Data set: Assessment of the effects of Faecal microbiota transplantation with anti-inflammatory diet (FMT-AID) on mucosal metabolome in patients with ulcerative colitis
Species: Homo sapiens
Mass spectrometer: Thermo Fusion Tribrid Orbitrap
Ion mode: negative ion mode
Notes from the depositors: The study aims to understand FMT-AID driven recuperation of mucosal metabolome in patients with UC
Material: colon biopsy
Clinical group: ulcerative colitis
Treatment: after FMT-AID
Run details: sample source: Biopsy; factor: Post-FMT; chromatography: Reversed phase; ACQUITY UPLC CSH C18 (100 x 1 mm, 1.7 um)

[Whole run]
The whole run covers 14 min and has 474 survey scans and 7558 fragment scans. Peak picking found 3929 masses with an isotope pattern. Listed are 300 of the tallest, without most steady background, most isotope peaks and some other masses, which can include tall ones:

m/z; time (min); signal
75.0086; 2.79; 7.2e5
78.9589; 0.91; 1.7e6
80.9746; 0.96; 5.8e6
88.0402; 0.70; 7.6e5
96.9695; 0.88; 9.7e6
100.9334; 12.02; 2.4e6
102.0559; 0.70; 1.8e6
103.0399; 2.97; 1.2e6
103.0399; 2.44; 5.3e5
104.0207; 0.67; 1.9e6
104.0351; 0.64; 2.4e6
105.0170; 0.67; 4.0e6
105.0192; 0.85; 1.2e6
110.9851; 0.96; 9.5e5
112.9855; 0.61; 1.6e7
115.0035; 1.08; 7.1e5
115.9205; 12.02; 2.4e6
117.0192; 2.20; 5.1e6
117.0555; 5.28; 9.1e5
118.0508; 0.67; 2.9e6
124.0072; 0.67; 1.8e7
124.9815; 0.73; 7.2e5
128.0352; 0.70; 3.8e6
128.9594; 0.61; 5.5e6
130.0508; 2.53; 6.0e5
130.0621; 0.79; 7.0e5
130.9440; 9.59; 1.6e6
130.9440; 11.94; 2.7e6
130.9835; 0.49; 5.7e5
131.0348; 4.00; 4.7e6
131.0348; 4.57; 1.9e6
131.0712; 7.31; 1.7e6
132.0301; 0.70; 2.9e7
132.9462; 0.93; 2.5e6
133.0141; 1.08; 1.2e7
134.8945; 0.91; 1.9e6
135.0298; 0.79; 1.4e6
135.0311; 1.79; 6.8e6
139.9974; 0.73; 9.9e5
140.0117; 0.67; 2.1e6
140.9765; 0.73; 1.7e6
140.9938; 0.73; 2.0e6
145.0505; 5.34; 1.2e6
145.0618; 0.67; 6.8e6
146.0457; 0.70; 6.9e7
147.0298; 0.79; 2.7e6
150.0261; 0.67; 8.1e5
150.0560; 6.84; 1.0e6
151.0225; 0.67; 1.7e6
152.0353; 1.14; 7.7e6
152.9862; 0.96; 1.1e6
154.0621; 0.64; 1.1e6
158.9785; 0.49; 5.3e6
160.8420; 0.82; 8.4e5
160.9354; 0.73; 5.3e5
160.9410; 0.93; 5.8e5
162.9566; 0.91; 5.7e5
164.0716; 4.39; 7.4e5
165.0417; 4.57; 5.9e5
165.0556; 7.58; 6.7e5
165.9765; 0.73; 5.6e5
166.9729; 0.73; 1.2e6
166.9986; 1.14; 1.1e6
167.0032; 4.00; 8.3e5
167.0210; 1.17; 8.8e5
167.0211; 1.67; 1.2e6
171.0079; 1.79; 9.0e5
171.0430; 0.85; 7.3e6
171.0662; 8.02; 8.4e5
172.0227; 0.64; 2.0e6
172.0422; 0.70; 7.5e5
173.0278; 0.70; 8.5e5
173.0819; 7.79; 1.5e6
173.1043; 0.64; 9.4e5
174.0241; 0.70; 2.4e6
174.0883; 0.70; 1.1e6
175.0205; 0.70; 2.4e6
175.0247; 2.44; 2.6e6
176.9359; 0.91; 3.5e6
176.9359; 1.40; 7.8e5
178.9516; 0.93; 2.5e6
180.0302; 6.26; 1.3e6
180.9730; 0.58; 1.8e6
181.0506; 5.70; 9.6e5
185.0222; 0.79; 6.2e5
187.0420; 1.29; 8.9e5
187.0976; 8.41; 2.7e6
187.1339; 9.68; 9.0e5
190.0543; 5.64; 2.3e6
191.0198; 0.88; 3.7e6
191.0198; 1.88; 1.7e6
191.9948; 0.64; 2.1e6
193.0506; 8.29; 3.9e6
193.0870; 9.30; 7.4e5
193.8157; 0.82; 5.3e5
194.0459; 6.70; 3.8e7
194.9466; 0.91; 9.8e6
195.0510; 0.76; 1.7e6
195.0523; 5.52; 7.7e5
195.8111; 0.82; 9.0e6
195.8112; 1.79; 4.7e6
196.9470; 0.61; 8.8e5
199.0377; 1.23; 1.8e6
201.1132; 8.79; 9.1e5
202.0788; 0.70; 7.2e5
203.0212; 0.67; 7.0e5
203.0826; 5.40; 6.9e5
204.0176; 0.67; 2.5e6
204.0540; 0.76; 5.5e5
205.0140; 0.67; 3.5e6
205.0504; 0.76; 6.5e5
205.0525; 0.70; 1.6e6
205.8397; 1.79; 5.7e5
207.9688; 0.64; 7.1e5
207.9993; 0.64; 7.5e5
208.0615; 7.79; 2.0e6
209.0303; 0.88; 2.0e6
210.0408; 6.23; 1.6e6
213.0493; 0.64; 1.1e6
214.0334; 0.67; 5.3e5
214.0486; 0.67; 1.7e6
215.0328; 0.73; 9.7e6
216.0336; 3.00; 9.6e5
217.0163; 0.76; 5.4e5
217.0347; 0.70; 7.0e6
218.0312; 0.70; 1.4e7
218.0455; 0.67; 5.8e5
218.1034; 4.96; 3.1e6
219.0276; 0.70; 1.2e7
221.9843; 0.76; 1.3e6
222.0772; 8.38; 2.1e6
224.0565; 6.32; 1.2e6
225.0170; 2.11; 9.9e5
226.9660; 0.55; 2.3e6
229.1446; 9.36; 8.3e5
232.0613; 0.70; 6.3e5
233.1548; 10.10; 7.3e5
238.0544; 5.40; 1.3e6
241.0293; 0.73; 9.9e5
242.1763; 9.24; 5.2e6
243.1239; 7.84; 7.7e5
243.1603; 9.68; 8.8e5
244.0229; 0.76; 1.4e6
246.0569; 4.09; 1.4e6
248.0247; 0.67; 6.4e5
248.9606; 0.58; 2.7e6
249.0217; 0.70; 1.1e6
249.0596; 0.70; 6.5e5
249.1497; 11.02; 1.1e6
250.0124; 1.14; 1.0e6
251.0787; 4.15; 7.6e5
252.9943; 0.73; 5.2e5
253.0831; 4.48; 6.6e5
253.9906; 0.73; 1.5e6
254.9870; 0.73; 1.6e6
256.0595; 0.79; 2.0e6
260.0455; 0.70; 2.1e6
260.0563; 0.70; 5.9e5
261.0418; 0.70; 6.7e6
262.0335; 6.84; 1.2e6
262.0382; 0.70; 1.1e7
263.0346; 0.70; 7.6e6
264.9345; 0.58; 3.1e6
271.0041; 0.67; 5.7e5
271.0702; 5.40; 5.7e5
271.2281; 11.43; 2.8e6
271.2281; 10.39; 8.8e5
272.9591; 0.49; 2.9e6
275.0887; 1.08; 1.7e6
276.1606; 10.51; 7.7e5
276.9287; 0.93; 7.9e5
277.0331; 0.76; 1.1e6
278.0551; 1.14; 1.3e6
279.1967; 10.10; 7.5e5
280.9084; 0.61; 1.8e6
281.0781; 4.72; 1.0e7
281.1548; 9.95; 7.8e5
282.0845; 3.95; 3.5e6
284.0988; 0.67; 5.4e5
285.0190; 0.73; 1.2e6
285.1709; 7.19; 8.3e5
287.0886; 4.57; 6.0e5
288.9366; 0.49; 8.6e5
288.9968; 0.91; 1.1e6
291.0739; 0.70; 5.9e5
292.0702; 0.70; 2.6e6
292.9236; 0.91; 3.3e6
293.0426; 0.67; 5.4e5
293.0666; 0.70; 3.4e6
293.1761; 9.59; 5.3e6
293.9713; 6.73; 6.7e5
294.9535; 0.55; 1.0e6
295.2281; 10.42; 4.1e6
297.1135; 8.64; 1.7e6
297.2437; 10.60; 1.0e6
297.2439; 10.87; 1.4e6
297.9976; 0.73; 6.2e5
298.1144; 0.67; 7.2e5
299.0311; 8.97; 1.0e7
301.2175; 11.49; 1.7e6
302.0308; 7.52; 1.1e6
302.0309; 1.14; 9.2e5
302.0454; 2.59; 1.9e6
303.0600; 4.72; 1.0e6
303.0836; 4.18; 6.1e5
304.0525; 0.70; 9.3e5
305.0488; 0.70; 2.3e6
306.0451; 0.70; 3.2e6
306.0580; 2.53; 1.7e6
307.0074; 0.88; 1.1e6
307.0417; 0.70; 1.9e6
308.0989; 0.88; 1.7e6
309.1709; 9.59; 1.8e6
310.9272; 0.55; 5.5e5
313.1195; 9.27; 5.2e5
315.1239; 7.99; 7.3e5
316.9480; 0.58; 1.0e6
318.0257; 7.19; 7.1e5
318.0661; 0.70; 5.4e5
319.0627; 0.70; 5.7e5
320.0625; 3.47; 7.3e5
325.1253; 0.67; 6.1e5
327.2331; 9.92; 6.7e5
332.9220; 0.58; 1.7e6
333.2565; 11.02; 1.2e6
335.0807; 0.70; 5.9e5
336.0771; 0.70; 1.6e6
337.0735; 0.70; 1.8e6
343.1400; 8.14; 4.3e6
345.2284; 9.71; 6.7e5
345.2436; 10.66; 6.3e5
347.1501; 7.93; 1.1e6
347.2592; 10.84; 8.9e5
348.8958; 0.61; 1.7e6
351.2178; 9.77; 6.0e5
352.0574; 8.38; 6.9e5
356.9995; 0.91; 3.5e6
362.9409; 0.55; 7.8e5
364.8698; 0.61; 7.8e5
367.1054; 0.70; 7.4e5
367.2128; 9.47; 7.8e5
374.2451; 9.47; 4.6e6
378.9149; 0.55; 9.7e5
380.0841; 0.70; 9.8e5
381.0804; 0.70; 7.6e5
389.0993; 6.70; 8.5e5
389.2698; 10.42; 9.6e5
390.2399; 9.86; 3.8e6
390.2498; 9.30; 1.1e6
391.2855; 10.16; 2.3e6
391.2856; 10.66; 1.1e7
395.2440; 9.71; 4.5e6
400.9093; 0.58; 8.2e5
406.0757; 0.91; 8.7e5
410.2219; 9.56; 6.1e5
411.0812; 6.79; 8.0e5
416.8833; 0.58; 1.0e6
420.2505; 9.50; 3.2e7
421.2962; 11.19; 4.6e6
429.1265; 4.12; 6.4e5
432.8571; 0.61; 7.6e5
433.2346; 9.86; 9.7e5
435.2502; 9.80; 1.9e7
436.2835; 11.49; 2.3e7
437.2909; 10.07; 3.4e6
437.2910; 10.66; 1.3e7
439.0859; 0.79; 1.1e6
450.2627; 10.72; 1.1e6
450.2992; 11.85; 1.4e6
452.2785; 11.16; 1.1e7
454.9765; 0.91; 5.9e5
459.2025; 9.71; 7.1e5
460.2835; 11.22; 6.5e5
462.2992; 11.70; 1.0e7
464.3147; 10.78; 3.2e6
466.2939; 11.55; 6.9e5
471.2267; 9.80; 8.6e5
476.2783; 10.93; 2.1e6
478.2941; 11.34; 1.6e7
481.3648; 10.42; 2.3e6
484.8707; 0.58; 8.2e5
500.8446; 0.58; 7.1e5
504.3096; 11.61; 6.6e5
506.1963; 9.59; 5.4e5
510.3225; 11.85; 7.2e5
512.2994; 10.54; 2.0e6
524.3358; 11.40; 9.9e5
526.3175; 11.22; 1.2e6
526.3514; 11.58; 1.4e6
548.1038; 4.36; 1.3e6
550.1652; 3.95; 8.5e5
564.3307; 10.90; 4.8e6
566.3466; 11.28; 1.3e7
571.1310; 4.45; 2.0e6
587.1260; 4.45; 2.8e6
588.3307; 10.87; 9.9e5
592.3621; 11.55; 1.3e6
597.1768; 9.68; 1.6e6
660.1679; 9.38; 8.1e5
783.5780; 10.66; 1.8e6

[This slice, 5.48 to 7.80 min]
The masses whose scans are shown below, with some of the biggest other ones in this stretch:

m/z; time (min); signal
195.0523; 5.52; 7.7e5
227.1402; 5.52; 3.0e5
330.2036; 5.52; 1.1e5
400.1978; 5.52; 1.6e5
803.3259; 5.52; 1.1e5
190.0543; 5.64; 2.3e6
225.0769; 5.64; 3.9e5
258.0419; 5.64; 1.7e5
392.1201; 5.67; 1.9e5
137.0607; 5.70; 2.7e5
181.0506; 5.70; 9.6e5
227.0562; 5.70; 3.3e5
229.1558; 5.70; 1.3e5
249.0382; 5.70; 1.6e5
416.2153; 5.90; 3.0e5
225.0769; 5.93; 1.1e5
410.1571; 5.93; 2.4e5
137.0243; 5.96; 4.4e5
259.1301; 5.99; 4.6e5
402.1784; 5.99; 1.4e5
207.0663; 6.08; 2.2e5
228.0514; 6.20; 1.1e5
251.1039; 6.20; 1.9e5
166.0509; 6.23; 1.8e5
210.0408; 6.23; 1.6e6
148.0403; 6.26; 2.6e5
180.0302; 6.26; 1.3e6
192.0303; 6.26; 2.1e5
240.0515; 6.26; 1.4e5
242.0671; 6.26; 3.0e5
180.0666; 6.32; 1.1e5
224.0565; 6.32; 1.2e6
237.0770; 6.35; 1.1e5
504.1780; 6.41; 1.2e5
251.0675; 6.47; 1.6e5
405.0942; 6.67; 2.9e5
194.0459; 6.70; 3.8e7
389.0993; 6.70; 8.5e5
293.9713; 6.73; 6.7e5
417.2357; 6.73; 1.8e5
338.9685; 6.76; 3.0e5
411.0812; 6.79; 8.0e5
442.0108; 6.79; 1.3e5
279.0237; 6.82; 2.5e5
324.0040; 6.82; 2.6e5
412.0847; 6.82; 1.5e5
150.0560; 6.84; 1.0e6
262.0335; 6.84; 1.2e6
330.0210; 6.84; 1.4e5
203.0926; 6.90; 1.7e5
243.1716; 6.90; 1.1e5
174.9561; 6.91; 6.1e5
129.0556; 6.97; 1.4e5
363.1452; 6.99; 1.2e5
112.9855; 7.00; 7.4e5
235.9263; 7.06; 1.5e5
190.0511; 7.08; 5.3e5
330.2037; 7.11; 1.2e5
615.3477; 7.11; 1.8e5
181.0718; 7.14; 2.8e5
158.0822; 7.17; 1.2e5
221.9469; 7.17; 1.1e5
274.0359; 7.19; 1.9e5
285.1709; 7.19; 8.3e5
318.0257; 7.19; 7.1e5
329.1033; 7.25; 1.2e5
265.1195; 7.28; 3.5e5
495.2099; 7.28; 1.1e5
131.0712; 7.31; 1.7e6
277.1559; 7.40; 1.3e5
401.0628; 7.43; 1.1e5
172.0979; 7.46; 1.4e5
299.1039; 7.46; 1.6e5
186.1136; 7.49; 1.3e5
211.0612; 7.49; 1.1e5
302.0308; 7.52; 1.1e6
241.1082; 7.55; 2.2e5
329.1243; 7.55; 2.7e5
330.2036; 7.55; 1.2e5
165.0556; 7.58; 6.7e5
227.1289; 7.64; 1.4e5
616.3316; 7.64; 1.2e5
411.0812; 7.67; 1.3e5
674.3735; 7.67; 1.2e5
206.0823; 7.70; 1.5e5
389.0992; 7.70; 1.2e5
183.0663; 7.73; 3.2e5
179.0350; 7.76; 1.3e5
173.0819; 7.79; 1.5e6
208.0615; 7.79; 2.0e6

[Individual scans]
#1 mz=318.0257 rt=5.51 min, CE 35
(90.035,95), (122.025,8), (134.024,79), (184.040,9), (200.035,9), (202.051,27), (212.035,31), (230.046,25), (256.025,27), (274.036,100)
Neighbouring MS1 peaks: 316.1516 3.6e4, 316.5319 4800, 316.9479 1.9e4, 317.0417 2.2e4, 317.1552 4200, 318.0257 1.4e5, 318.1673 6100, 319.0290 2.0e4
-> Ion C14H8NO8-, likely [M-H]- of C14H9NO8; structure open. Estimated probability 0.98.
Fragment ions: 90.035 C6H4N- | 122.025 C6H4NO2- | 134.024 C7H4NO2- | 184.040 C11H6NO2- | 200.035 C11H6NO3- | 202.051 C11H8NO3- | 230.046 C12H8NO4- loss of C2O4 | 274.036 C13H8NO6- loss of CO2

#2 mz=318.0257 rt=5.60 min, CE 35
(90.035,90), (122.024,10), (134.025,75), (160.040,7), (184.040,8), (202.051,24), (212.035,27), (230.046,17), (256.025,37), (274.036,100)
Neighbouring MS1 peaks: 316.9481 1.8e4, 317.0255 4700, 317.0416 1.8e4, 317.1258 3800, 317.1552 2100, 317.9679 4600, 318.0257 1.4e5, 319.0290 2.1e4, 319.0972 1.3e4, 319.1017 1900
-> Ion C14H8NO8-, likely [M-H]- of C14H9NO8; structure open. Estimated probability 0.98.
Fragment ions: 90.035 C6H4N- | 122.024 C6H4NO2- | 134.025 C7H4NO2- | 184.040 C11H6NO2- | 202.051 C11H8NO3- | 230.046 C12H8NO4- loss of C2O4 | 274.036 C13H8NO6- loss of CO2

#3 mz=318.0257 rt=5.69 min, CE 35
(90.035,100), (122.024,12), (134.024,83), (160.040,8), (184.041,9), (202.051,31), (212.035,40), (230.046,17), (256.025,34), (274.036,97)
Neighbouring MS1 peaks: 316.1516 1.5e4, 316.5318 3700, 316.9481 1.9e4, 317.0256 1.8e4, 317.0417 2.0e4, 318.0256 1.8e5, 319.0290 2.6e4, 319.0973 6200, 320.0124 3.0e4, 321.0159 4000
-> Ion C14H8NO8-, likely [M-H]- of C14H9NO8; structure open. Estimated probability 0.98.
Fragment ions: 90.035 C6H4N- | 122.024 C6H4NO2- | 134.024 C7H4NO2- | 184.041 C11H6NO2- | 202.051 C11H8NO3- | 230.046 C12H8NO4- loss of C2O4 | 274.036 C13H8NO6- loss of CO2

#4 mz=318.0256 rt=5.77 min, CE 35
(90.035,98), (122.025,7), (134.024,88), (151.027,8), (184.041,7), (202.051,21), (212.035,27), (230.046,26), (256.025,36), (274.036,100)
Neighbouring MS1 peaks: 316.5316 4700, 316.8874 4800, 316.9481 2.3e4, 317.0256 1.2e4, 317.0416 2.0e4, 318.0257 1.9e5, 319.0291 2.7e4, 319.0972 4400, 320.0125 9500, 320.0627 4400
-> Ion C14H8NO8-, likely [M-H]- of C14H9NO8; structure open. Estimated probability 0.98.
Fragment ions: 90.035 C6H4N- | 122.025 C6H4NO2- | 134.024 C7H4NO2- | 184.041 C11H6NO2- | 202.051 C11H8NO3- | 230.046 C12H8NO4- loss of C2O4 | 274.036 C13H8NO6- loss of CO2

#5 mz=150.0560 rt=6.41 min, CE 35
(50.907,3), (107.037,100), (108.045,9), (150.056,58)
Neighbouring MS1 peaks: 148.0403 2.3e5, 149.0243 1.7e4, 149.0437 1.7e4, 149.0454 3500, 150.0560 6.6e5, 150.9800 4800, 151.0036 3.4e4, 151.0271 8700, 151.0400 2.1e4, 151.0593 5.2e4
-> Ion C8H8NO2-, likely [M-H]- of C8H9NO2; structure open. Estimated probability 0.97.
Possible structures for C8H9NO2 [M-H]- (probability): 0.11 Acetaminophen, CC(=O)Nc1ccc(O)cc1 | 0.11 2-Acetamidophenol, CC(=O)Nc1ccccc1O | 0.78 something else
Fragment ions: 107.037 C6H5NO-• | 108.045 C6H6NO- loss of C2H2O | 150.056 C8H8NO2- (precursor)

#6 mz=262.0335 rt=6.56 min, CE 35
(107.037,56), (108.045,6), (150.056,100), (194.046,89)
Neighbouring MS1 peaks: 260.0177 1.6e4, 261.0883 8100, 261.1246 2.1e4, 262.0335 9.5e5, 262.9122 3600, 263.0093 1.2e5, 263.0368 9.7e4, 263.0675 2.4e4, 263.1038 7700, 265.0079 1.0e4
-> Likely N-Acetyl Mesalazine, CC(=O)Nc1ccc(O)c(C(=O)O)c1 (C9H9NO4, [M-H+HCOONa]-). Estimated probability 0.89. Likely class: Benzene and substituted derivatives. Another ion of the same compound would help confirm this.
Fragment ions: 107.037 C6H5NO-• | 108.045 C6H6NO- | 150.056 C8H8NO2- | 194.046 C9H8NO4- loss of CHNaO2

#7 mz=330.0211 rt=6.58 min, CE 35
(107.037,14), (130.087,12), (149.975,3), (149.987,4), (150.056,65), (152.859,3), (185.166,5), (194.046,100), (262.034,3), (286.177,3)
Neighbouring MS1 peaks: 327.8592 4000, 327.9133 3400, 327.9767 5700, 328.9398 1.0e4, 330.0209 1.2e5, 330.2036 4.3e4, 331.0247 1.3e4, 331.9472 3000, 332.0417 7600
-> Tentative formulas, best first: C12H13NO6PS-, score 0.34; C13H13ClNO5S-, score 0.33; C10H8N3O10-, score 0.25.

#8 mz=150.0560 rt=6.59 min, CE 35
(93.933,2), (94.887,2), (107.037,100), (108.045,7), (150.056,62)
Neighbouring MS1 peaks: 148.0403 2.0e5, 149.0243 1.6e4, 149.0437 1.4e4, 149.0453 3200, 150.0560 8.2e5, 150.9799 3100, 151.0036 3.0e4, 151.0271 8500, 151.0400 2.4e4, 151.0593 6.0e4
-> Elutes with scan 6, which has this ion among its fragments, so it may be a piece broken off in the ion source. Going by this scan only: [M-H]- of C8H9NO2; a weak lead is Acetaminophen, CC(=O)Nc1ccc(O)cc1 or something close to it. Estimated probability 0.52.
Possible structures for C8H9NO2 [M-H]- (probability): 0.48 Acetaminophen, CC(=O)Nc1ccc(O)cc1 | 0.52 something else
Fragment ions: 107.037 C6H5NO-• | 108.045 C6H6NO- loss of C2H2O | 150.056 C8H8NO2- (precursor)

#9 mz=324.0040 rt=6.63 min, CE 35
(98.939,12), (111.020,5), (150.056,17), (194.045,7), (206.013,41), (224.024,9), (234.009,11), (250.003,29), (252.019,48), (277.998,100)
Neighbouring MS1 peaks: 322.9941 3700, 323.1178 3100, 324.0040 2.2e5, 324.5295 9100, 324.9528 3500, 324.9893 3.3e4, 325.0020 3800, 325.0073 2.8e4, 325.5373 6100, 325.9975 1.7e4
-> Mass differences fit CH2O2 to 277.998, C2H2O3 to 250.003.

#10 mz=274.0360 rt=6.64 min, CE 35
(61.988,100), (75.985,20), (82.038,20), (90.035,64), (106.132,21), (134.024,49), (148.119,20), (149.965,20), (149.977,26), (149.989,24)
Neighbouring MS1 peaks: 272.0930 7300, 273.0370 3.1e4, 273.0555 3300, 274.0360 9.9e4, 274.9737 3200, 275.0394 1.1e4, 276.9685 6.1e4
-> This mass peaks at the same time as that of scan 1, whose fragments include this mass, so it may be a piece formed before the scan. Without that clue: Tentative formulas, best first: C13H8NO6-, score 0.67. If C13H8NO6-: fragment formulas: 134.024 C7H4NO2-, 90.035 C6H4N-.

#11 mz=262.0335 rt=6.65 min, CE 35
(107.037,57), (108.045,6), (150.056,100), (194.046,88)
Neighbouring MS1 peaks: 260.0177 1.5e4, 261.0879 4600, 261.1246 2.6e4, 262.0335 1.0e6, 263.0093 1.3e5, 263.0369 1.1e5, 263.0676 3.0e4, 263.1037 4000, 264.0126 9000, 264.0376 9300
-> Likely N-Acetyl Mesalazine, CC(=O)Nc1ccc(O)c(C(=O)O)c1 (C9H9NO4, [M-H+HCOONa]-). Estimated probability 0.90. Likely class: Benzene and substituted derivatives. Another ion of the same compound would help confirm this.
Fragment ions: 107.037 C6H5NO-• | 108.045 C6H6NO- | 150.056 C8H8NO2- | 194.046 C9H8NO4- loss of CHNaO2

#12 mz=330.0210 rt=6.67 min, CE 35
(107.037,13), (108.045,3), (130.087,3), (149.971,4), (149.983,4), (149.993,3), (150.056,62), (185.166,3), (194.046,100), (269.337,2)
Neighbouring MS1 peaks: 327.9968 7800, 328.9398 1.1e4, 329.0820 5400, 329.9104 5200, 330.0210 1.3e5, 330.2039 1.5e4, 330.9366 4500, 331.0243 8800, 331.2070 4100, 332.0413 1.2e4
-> Tentative formulas, best first: C12H13NO6PS-, score 0.78; C10H8N3O10-, score 0.16.

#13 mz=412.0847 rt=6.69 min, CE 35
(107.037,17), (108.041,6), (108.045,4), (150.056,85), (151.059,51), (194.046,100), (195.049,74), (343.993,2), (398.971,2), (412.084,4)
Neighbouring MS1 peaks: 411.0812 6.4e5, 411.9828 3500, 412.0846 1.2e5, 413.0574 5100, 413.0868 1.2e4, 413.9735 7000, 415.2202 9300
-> Ion C18H14F3N2O6-, likely [M-H]- of C18H15F3N2O6; structure open. Estimated probability 0.82. Likely class: Benzene and substituted derivatives. The selected precursor is its M+1 isotope peak.

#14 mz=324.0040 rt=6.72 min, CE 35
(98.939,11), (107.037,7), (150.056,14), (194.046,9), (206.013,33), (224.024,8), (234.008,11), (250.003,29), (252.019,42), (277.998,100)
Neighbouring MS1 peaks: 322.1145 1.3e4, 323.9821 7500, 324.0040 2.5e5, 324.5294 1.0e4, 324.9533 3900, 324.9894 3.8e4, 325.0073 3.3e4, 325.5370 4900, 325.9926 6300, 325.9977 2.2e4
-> Mass differences fit CH2O2 to 277.998, C2H2O3 to 250.003.

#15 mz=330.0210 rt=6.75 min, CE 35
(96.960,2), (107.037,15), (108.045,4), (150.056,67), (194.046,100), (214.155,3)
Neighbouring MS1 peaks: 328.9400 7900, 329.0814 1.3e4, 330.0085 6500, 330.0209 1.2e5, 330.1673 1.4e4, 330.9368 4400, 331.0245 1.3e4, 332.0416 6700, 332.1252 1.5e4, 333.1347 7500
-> Tentative formulas, best first: C12H13NO6PS-, score 0.35; C13H13ClNO5S-, score 0.29; C10H8N3O10-, score 0.13.

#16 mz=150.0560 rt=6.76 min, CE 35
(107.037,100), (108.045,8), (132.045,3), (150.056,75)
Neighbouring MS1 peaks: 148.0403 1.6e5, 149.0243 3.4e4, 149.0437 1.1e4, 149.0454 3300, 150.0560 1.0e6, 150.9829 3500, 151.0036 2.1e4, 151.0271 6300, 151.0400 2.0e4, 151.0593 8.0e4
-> Elutes with scan 6, which has this ion among its fragments, so it may be a piece broken off in the ion source. From this scan alone: The ion is C8H8NO2-. Estimated probability 1.00.
Fragment ions: 107.037 C6H5NO-• | 108.045 C6H6NO- loss of C2H2O | 150.056 C8H8NO2- (precursor)

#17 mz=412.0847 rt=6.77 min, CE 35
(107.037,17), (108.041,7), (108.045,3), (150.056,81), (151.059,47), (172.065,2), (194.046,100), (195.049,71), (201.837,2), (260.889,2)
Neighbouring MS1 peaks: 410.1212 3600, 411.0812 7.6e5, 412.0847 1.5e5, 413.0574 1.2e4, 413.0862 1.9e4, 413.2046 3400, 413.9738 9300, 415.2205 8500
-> Ion C18H14F3N2O6-, likely [M-H]- of C18H15F3N2O6; structure open. Estimated probability 0.82. Likely class: Benzene and substituted derivatives. The selected precursor is its M+1 isotope peak.

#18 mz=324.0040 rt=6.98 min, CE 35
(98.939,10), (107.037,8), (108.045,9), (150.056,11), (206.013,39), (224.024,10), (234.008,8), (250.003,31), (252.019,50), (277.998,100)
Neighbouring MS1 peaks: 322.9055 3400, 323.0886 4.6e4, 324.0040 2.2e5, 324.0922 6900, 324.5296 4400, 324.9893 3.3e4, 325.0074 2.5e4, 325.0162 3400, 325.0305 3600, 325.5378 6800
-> Tentative formulas, best first: C9H12NO8P2-, score 0.56. If C9H12NO8P2-: assigned product ions: 277.998 C8H10NO6P2-, 252.019 C7H12NO5P2-, 250.003 C7H10NO5P2-, 234.008 C7H10NO4P2-, 224.024 C6H12NO4P2-, 206.013 C6H10NO3P2-, 150.056 C8H8NO2-, 108.045 C6H6NO-. Mass differences fit CH2O2 to 277.998, C2H2O3 to 250.003.

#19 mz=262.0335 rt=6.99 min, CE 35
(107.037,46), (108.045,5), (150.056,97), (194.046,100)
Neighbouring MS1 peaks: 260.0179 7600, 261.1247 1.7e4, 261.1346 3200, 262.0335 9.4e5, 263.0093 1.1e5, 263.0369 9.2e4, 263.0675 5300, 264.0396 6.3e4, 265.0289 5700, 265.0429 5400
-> Likely N-Acetyl Mesalazine, CC(=O)Nc1ccc(O)c(C(=O)O)c1 (C9H9NO4, [M-H+HCOONa]-). Estimated probability 0.90. Likely class: Benzene and substituted derivatives. Another ion of the same compound would help confirm this.
Fragment ions: 107.037 C6H5NO-• | 108.045 C6H6NO- | 150.056 C8H8NO2- | 194.046 C9H8NO4- loss of CHNaO2

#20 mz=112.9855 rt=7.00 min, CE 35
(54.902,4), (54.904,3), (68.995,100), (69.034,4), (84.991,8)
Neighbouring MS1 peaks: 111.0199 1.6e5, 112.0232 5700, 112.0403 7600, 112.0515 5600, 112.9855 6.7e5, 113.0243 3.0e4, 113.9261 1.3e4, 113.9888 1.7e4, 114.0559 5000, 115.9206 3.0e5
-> Likely Trifluoroacetic acid, O=C(O)C(F)(F)F (C2HF3O2, [M-H]-). Estimated probability 0.81. Likely class: Carboxylic acids and derivatives.
Possible structures for C2HF3O2 [M-H]- (probability): 0.81 Trifluoroacetic acid, O=C(O)C(F)(F)F | 0.19 something else
Fragment ions: 68.995 CF3- loss of CO2 | 84.991 CF3O- loss of CO

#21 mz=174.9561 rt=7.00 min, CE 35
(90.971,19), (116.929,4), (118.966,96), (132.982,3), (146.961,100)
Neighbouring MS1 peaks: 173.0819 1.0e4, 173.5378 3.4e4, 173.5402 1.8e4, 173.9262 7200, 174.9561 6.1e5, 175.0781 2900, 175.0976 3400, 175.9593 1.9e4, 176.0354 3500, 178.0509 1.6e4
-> Likely calcium adduct ion: CaC3H3O6-. Estimated probability 0.89.

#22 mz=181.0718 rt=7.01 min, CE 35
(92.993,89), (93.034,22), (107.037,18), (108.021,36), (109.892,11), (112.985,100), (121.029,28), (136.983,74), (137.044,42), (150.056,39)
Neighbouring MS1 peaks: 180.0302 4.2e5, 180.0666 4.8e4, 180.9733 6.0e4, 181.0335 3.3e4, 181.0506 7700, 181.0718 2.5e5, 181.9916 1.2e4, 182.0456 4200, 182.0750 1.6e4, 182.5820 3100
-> Best ion formula, uncertain: C6H13O6-. Some main peaks are unassigned, so the spectrum may be mixed.

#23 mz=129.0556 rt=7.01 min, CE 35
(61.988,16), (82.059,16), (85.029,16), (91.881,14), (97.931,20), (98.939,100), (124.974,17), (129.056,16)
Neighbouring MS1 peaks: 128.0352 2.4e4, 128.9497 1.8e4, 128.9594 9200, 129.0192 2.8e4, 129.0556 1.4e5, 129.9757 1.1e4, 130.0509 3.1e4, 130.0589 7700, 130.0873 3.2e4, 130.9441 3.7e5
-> Best ion formula, uncertain: C6H9O3-. This scan alone may not settle the call. Some main peaks are unassigned, so the spectrum may be mixed.

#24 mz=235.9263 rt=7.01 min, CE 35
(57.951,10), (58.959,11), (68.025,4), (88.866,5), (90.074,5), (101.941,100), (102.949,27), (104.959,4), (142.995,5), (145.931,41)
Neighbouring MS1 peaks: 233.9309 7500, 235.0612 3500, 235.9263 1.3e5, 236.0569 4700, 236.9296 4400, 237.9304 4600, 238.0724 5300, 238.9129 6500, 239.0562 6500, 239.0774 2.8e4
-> Reads as inorganic or metal-containing ion. Estimated probability 0.80.

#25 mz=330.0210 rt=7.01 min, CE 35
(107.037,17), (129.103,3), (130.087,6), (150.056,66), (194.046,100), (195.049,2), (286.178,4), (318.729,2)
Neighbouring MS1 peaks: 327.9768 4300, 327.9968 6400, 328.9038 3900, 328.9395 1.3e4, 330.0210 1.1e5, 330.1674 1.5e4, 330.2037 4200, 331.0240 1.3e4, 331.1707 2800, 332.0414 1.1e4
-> Tentative formulas, best first: C12H13NO6PS-, score 0.51; C13H13ClNO5S-, score 0.32; C10H8N3O10-, score 0.17.

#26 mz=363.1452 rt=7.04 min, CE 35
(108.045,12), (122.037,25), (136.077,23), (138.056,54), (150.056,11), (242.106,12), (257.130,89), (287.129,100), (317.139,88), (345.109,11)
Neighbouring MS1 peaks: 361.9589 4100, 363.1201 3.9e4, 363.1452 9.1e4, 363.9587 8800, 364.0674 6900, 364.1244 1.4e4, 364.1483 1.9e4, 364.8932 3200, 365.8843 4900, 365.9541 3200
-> The ion is C19H23O7-. Some main peaks are unassigned, so the spectrum may be mixed.

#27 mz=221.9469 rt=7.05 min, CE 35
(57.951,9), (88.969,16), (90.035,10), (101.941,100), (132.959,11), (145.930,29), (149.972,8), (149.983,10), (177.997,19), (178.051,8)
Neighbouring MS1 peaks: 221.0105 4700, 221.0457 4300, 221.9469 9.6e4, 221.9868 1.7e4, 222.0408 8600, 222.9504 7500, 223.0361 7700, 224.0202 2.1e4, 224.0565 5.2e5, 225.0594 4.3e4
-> Reads as inorganic or metal-containing ion. Estimated probability 0.80.

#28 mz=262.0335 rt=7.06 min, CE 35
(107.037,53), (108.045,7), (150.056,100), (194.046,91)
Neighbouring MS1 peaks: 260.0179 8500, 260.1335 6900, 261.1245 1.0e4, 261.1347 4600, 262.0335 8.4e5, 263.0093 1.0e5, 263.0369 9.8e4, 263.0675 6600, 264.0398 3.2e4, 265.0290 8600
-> Likely N-Acetyl Mesalazine, CC(=O)Nc1ccc(O)c(C(=O)O)c1 (C9H9NO4, [M-H+HCOONa]-). Estimated probability 0.89. Likely class: Benzene and substituted derivatives. Another ion of the same compound would help confirm this.
Fragment ions: 107.037 C6H5NO-• | 108.045 C6H6NO- | 150.056 C8H8NO2- | 194.046 C9H8NO4- loss of CHNaO2

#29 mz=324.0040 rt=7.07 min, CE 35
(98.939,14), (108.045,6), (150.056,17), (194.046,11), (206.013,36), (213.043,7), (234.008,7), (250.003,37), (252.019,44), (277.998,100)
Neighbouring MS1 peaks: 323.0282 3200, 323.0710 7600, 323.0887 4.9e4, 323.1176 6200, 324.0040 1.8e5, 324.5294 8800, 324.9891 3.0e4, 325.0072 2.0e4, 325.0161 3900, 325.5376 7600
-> Mass differences fit CH2O2 to 277.998, C2H2O3 to 250.003.

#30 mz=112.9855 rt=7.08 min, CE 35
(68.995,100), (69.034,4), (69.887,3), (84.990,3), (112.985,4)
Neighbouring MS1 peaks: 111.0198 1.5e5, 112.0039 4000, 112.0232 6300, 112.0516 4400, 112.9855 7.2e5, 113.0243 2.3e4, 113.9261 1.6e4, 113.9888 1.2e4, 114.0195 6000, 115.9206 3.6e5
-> Likely Trifluoroacetic acid, O=C(O)C(F)(F)F (C2HF3O2, [M-H]-). Estimated probability 0.81.
Possible structures for C2HF3O2 [M-H]- (probability): 0.81 Trifluoroacetic acid, O=C(O)C(F)(F)F | 0.19 something else
Fragment ions: 68.995 CF3- loss of CO2 | 112.985 C2F3O2- (precursor)

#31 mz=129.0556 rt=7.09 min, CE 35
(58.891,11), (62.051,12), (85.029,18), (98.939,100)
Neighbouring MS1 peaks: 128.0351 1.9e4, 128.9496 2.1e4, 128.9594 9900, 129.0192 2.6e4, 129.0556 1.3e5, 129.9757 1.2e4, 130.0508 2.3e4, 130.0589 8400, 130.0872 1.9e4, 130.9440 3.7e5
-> Best ion formula, uncertain: C6H9O3-. Some main peaks are unassigned, so the spectrum may be mixed.

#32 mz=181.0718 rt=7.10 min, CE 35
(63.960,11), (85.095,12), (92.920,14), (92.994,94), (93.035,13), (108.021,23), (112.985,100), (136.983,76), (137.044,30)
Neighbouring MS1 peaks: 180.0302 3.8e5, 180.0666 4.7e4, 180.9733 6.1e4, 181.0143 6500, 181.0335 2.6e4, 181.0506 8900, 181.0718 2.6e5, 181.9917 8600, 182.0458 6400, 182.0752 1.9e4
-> Best ion formula, uncertain: C6H13O6-. Some main peaks are unassigned, so the spectrum may be mixed.

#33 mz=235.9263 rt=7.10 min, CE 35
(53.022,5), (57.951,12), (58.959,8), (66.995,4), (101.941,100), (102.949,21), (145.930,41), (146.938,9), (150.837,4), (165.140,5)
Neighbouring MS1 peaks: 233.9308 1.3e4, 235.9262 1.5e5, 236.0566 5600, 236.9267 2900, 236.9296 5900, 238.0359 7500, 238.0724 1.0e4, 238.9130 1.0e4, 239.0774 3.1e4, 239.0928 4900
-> Reads as inorganic or metal-containing ion. Estimated probability 0.80.

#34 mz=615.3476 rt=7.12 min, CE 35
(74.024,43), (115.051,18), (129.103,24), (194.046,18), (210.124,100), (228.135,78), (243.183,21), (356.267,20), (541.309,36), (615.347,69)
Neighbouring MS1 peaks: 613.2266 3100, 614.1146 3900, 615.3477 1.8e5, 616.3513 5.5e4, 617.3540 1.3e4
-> The ion is C26H47N8O9-. Estimated probability 0.98.
Fragment ions: 74.024 C2H4NO2- | 115.051 C4H7N2O2- | 129.103 C6H13N2O- | 194.046 C9H8NO4- | 210.124 C10H16N3O2- | 228.135 C10H18N3O3- | 243.183 C11H23N4O2- | 356.267 C17H34N5O3- | 541.309 C23H41N8O7- loss of C3H6O2 | 615.347 C26H47N8O9- (precursor)

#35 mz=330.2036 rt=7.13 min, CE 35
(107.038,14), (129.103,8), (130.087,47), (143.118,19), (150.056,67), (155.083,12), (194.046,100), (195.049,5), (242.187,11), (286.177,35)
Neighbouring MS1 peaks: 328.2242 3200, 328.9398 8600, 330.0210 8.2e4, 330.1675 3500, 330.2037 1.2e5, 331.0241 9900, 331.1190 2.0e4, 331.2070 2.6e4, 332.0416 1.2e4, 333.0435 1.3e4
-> Ion C15H28N3O5-, likely [M-H]- of C15H29N3O5; structure open. Estimated probability 0.94. Likely class: Polypeptides.
Possible structures for C15H29N3O5 [M-H]- (probability): 0.12 Val-Thr-Ile, CCC(C)C(NC(=O)C(NC(=O)C(N)C(C)C)C(C)O)C(=O)O | 0.07 Val-Thr-Leu, CC(C)CC(NC(=O)C(NC(=O)C(N)C(C)C)C(C)O)C(=O)O | 0.81 something else
Fragment ions: 107.038 C6H5NO-• | 129.103 C6H13N2O- | 130.087 C6H12NO2- | 143.118 C7H15N2O- | 150.056 C8H8NO2- | 155.083 C7H11N2O2- | 242.187 C12H24N3O2- loss of C3H4O3 | 286.177 C13H24N3O4- loss of C2H4O

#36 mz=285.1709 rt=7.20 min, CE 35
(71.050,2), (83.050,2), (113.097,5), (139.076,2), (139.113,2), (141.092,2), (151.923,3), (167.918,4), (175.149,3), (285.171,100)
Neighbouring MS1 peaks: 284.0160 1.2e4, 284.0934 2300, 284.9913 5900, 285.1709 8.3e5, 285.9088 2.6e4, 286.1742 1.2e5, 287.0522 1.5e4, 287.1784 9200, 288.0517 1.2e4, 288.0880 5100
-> Ion C15H25O5-, likely [M-H]- of C15H26O5; structure open. Estimated probability 0.99.
Fragment ions: 71.050 C4H7O- | 83.050 C5H7O- | 113.097 C7H13O- | 139.076 C8H11O2- | 139.113 C9H15O- | 141.092 C8H13O2- | 175.149 C13H19- | 285.171 C15H25O5- (precursor)

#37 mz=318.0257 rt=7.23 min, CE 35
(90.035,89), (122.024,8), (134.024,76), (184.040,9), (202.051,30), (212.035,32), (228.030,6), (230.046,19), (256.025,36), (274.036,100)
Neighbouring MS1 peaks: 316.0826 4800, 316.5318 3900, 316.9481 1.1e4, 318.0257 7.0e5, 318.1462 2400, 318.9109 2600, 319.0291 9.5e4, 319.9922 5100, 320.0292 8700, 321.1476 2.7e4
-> Ion C14H8NO8-, likely [M-H]- of C14H9NO8; structure open. Estimated probability 0.98.
Fragment ions: 90.035 C6H4N- | 122.024 C6H4NO2- | 134.024 C7H4NO2- | 184.040 C11H6NO2- | 202.051 C11H8NO3- | 230.046 C12H8NO4- loss of C2O4 | 274.036 C13H8NO6- loss of CO2

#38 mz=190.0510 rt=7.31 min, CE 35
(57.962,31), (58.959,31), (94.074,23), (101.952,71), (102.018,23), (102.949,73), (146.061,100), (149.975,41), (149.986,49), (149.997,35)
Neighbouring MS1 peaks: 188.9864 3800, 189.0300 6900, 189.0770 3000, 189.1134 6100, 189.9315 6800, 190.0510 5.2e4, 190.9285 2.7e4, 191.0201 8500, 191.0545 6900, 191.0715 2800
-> The ion is C10H8NO3-. Some main peaks are unassigned, so the spectrum may be mixed.

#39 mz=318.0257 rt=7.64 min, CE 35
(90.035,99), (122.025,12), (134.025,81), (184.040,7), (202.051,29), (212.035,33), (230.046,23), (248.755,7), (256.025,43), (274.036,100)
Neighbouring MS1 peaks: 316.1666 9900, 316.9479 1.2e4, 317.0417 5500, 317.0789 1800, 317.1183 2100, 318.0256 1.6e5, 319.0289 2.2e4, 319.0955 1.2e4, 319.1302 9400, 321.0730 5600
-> Ion C14H8NO8-, likely [M-H]- of C14H9NO8; structure open. Estimated probability 0.98.
Fragment ions: 90.035 C6H4N- | 122.025 C6H4NO2- | 134.025 C7H4NO2- | 184.040 C11H6NO2- | 202.051 C11H8NO3- | 230.046 C12H8NO4- loss of C2O4 | 274.036 C13H8NO6- loss of CO2

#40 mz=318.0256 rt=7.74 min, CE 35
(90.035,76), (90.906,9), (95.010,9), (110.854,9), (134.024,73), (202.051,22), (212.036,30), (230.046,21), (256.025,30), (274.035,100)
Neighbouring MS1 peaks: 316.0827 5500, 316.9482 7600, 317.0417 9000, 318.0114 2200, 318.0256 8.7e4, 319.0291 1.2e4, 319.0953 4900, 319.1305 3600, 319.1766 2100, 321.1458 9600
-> Ion C14H8NO8-, likely [M-H]- of C14H9NO8; structure open. Estimated probability 0.98.
Fragment ions: 90.035 C6H4N- | 134.024 C7H4NO2- | 202.051 C11H8NO3- | 230.046 C12H8NO4- loss of C2O4 | 274.035 C13H8NO6- loss of CO2

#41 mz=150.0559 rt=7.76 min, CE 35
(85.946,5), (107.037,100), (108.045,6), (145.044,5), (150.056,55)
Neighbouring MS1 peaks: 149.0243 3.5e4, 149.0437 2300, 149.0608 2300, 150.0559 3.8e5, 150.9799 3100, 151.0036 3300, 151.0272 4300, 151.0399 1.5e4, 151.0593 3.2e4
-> This mass peaks at the same time as that of scan 6, whose fragments include this mass, so it may be a piece broken off in the ion source. Going by this scan only: Ion C8H8NO2-, likely [M-H]- of C8H9NO2; structure open. Estimated probability 0.98.
Possible structures for C8H9NO2 [M-H]- (probability): 0.48 Acetaminophen, CC(=O)Nc1ccc(O)cc1 | 0.52 something else
Fragment ions: 107.037 C6H5NO-• | 108.045 C6H6NO- loss of C2H2O | 150.056 C8H8NO2- (precursor)

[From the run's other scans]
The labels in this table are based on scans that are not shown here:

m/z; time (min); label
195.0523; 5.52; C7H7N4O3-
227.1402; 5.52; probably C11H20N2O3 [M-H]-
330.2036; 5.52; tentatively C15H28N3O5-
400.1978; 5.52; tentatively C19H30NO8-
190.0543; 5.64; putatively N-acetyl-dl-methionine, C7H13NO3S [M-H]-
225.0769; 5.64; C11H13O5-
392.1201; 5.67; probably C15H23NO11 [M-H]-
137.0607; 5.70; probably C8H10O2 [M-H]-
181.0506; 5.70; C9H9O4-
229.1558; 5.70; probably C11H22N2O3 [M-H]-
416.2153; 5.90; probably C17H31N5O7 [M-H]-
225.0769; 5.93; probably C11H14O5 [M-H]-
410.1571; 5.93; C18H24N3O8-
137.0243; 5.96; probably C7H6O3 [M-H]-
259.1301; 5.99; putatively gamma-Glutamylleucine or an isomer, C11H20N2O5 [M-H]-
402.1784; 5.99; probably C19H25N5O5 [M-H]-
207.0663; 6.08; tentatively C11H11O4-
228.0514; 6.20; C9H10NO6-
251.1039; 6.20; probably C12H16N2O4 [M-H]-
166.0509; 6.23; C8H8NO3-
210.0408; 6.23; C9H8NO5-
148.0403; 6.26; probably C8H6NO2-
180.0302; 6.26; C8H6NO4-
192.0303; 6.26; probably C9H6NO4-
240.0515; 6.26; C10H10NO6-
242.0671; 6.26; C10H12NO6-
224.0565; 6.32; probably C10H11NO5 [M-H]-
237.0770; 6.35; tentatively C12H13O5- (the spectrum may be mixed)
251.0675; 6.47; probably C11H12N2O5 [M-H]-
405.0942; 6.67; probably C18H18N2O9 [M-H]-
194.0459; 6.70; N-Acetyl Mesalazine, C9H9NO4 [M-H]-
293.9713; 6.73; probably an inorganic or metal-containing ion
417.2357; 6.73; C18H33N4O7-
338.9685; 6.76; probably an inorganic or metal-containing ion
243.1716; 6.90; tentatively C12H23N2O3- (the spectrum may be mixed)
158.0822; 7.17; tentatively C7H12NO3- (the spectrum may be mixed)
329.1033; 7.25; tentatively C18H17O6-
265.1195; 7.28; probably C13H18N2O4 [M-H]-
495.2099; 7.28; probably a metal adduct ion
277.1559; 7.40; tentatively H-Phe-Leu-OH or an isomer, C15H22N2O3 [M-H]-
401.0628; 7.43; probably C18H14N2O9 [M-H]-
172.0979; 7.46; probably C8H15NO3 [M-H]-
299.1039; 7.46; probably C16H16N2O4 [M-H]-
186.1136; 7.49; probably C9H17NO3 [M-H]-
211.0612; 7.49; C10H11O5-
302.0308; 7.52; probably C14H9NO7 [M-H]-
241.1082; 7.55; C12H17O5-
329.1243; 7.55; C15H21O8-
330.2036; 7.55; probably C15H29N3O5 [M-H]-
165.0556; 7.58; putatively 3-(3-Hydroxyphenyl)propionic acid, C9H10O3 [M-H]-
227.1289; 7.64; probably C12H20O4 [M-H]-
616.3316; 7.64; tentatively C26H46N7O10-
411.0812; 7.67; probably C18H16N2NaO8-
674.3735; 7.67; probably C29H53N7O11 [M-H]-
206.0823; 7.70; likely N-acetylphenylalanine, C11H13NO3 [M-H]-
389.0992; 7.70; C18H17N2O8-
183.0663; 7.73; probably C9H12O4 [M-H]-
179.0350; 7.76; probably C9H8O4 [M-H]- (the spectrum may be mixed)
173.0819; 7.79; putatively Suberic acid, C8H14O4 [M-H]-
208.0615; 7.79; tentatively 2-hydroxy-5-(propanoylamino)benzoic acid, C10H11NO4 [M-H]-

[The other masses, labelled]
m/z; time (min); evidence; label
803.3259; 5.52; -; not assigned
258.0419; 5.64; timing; probably [M-H+HCOONa]- of the molecule that gives 190.0543 (putatively N-acetyl-dl-methionine)
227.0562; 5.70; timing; probably [M+HCOO]- of the molecule that gives 181.0506 (C9H10O4)
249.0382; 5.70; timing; probably [M-H+HCOONa]- of the molecule that gives 181.0506 (C9H10O4)
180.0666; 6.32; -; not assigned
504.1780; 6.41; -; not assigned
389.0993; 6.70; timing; probably [2M-H]- of the molecule that gives 194.0459 (N-Acetyl Mesalazine)
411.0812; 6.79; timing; probably [2M+Na-2H]- of the molecule that gives 262.0335 (likely N-Acetyl Mesalazine)
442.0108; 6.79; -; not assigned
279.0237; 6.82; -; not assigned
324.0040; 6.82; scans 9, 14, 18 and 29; not assigned
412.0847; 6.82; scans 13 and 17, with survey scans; probably an isotope peak of 411.0812
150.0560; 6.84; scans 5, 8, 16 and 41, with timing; tentatively Acetaminophen or an isomer, C8H9NO2 [M-H]-, though it may just be an in-source fragment of the molecule that gives 262.0335 (likely N-Acetyl Mesalazine)
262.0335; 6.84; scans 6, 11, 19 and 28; likely N-Acetyl Mesalazine, C9H9NO4 [M-H+HCOONa]-
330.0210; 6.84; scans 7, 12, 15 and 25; not assigned
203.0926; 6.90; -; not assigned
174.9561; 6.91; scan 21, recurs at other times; probably a calcium adduct ion (perhaps background, or a peak's tail)
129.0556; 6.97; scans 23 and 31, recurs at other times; tentatively C6H9O3- (the spectrum may be mixed) (perhaps background, or a peak's tail)
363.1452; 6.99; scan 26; probably C19H23O7- (the spectrum may be mixed)
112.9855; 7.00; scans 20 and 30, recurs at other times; likely Trifluoroacetic acid, C2HF3O2 [M-H]-, usually a lab contaminant (perhaps background, or a peak's tail)
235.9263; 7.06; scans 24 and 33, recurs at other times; probably an inorganic or metal-containing ion (perhaps background, or a peak's tail)
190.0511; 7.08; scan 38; probably C10H8NO3- (the spectrum may be mixed)
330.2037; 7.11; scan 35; probably C15H29N3O5 [M-H]-
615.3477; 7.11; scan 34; C26H47N8O9-
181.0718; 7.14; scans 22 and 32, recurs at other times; tentatively C6H13O6- (the spectrum may be mixed) (perhaps background, or a peak's tail)
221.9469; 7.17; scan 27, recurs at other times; probably an inorganic or metal-containing ion (perhaps background, or a peak's tail)
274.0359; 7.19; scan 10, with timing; probably an in-source fragment of the molecule that gives 318.0257 (C14H9NO8)
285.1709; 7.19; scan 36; probably C15H26O5 [M-H]-
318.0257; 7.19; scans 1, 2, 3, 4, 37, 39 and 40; probably C14H9NO8 [M-H]-
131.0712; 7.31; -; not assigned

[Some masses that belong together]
- At 5.64 min, 2 masses probably come from one molecule, putatively N-acetyl-dl-methionine (C7H13NO3S): 190.0543 [M-H]- and 258.0419 [M-H+HCOONa]-.
- At 5.70 min, 3 masses probably come from one molecule, C9H10O4: 181.0506 [M-H]-, 227.0562 [M+HCOO]- and 249.0382 [M-H+HCOONa]-.
- At 6.70 min, 2 masses probably come from one molecule, N-Acetyl Mesalazine (C9H9NO4): 194.0459 [M-H]- and 389.0993 [2M-H]-.
- At 6.84 min, 2 masses probably come from one molecule, likely N-Acetyl Mesalazine (C9H9NO4): 262.0335 [M-H+HCOONa]- and 411.0812 [2M+Na-2H]-.
- At 7.19 min, 2 masses probably come from one molecule, C14H9NO8: 318.0257 [M-H]- and 274.0359 fragment.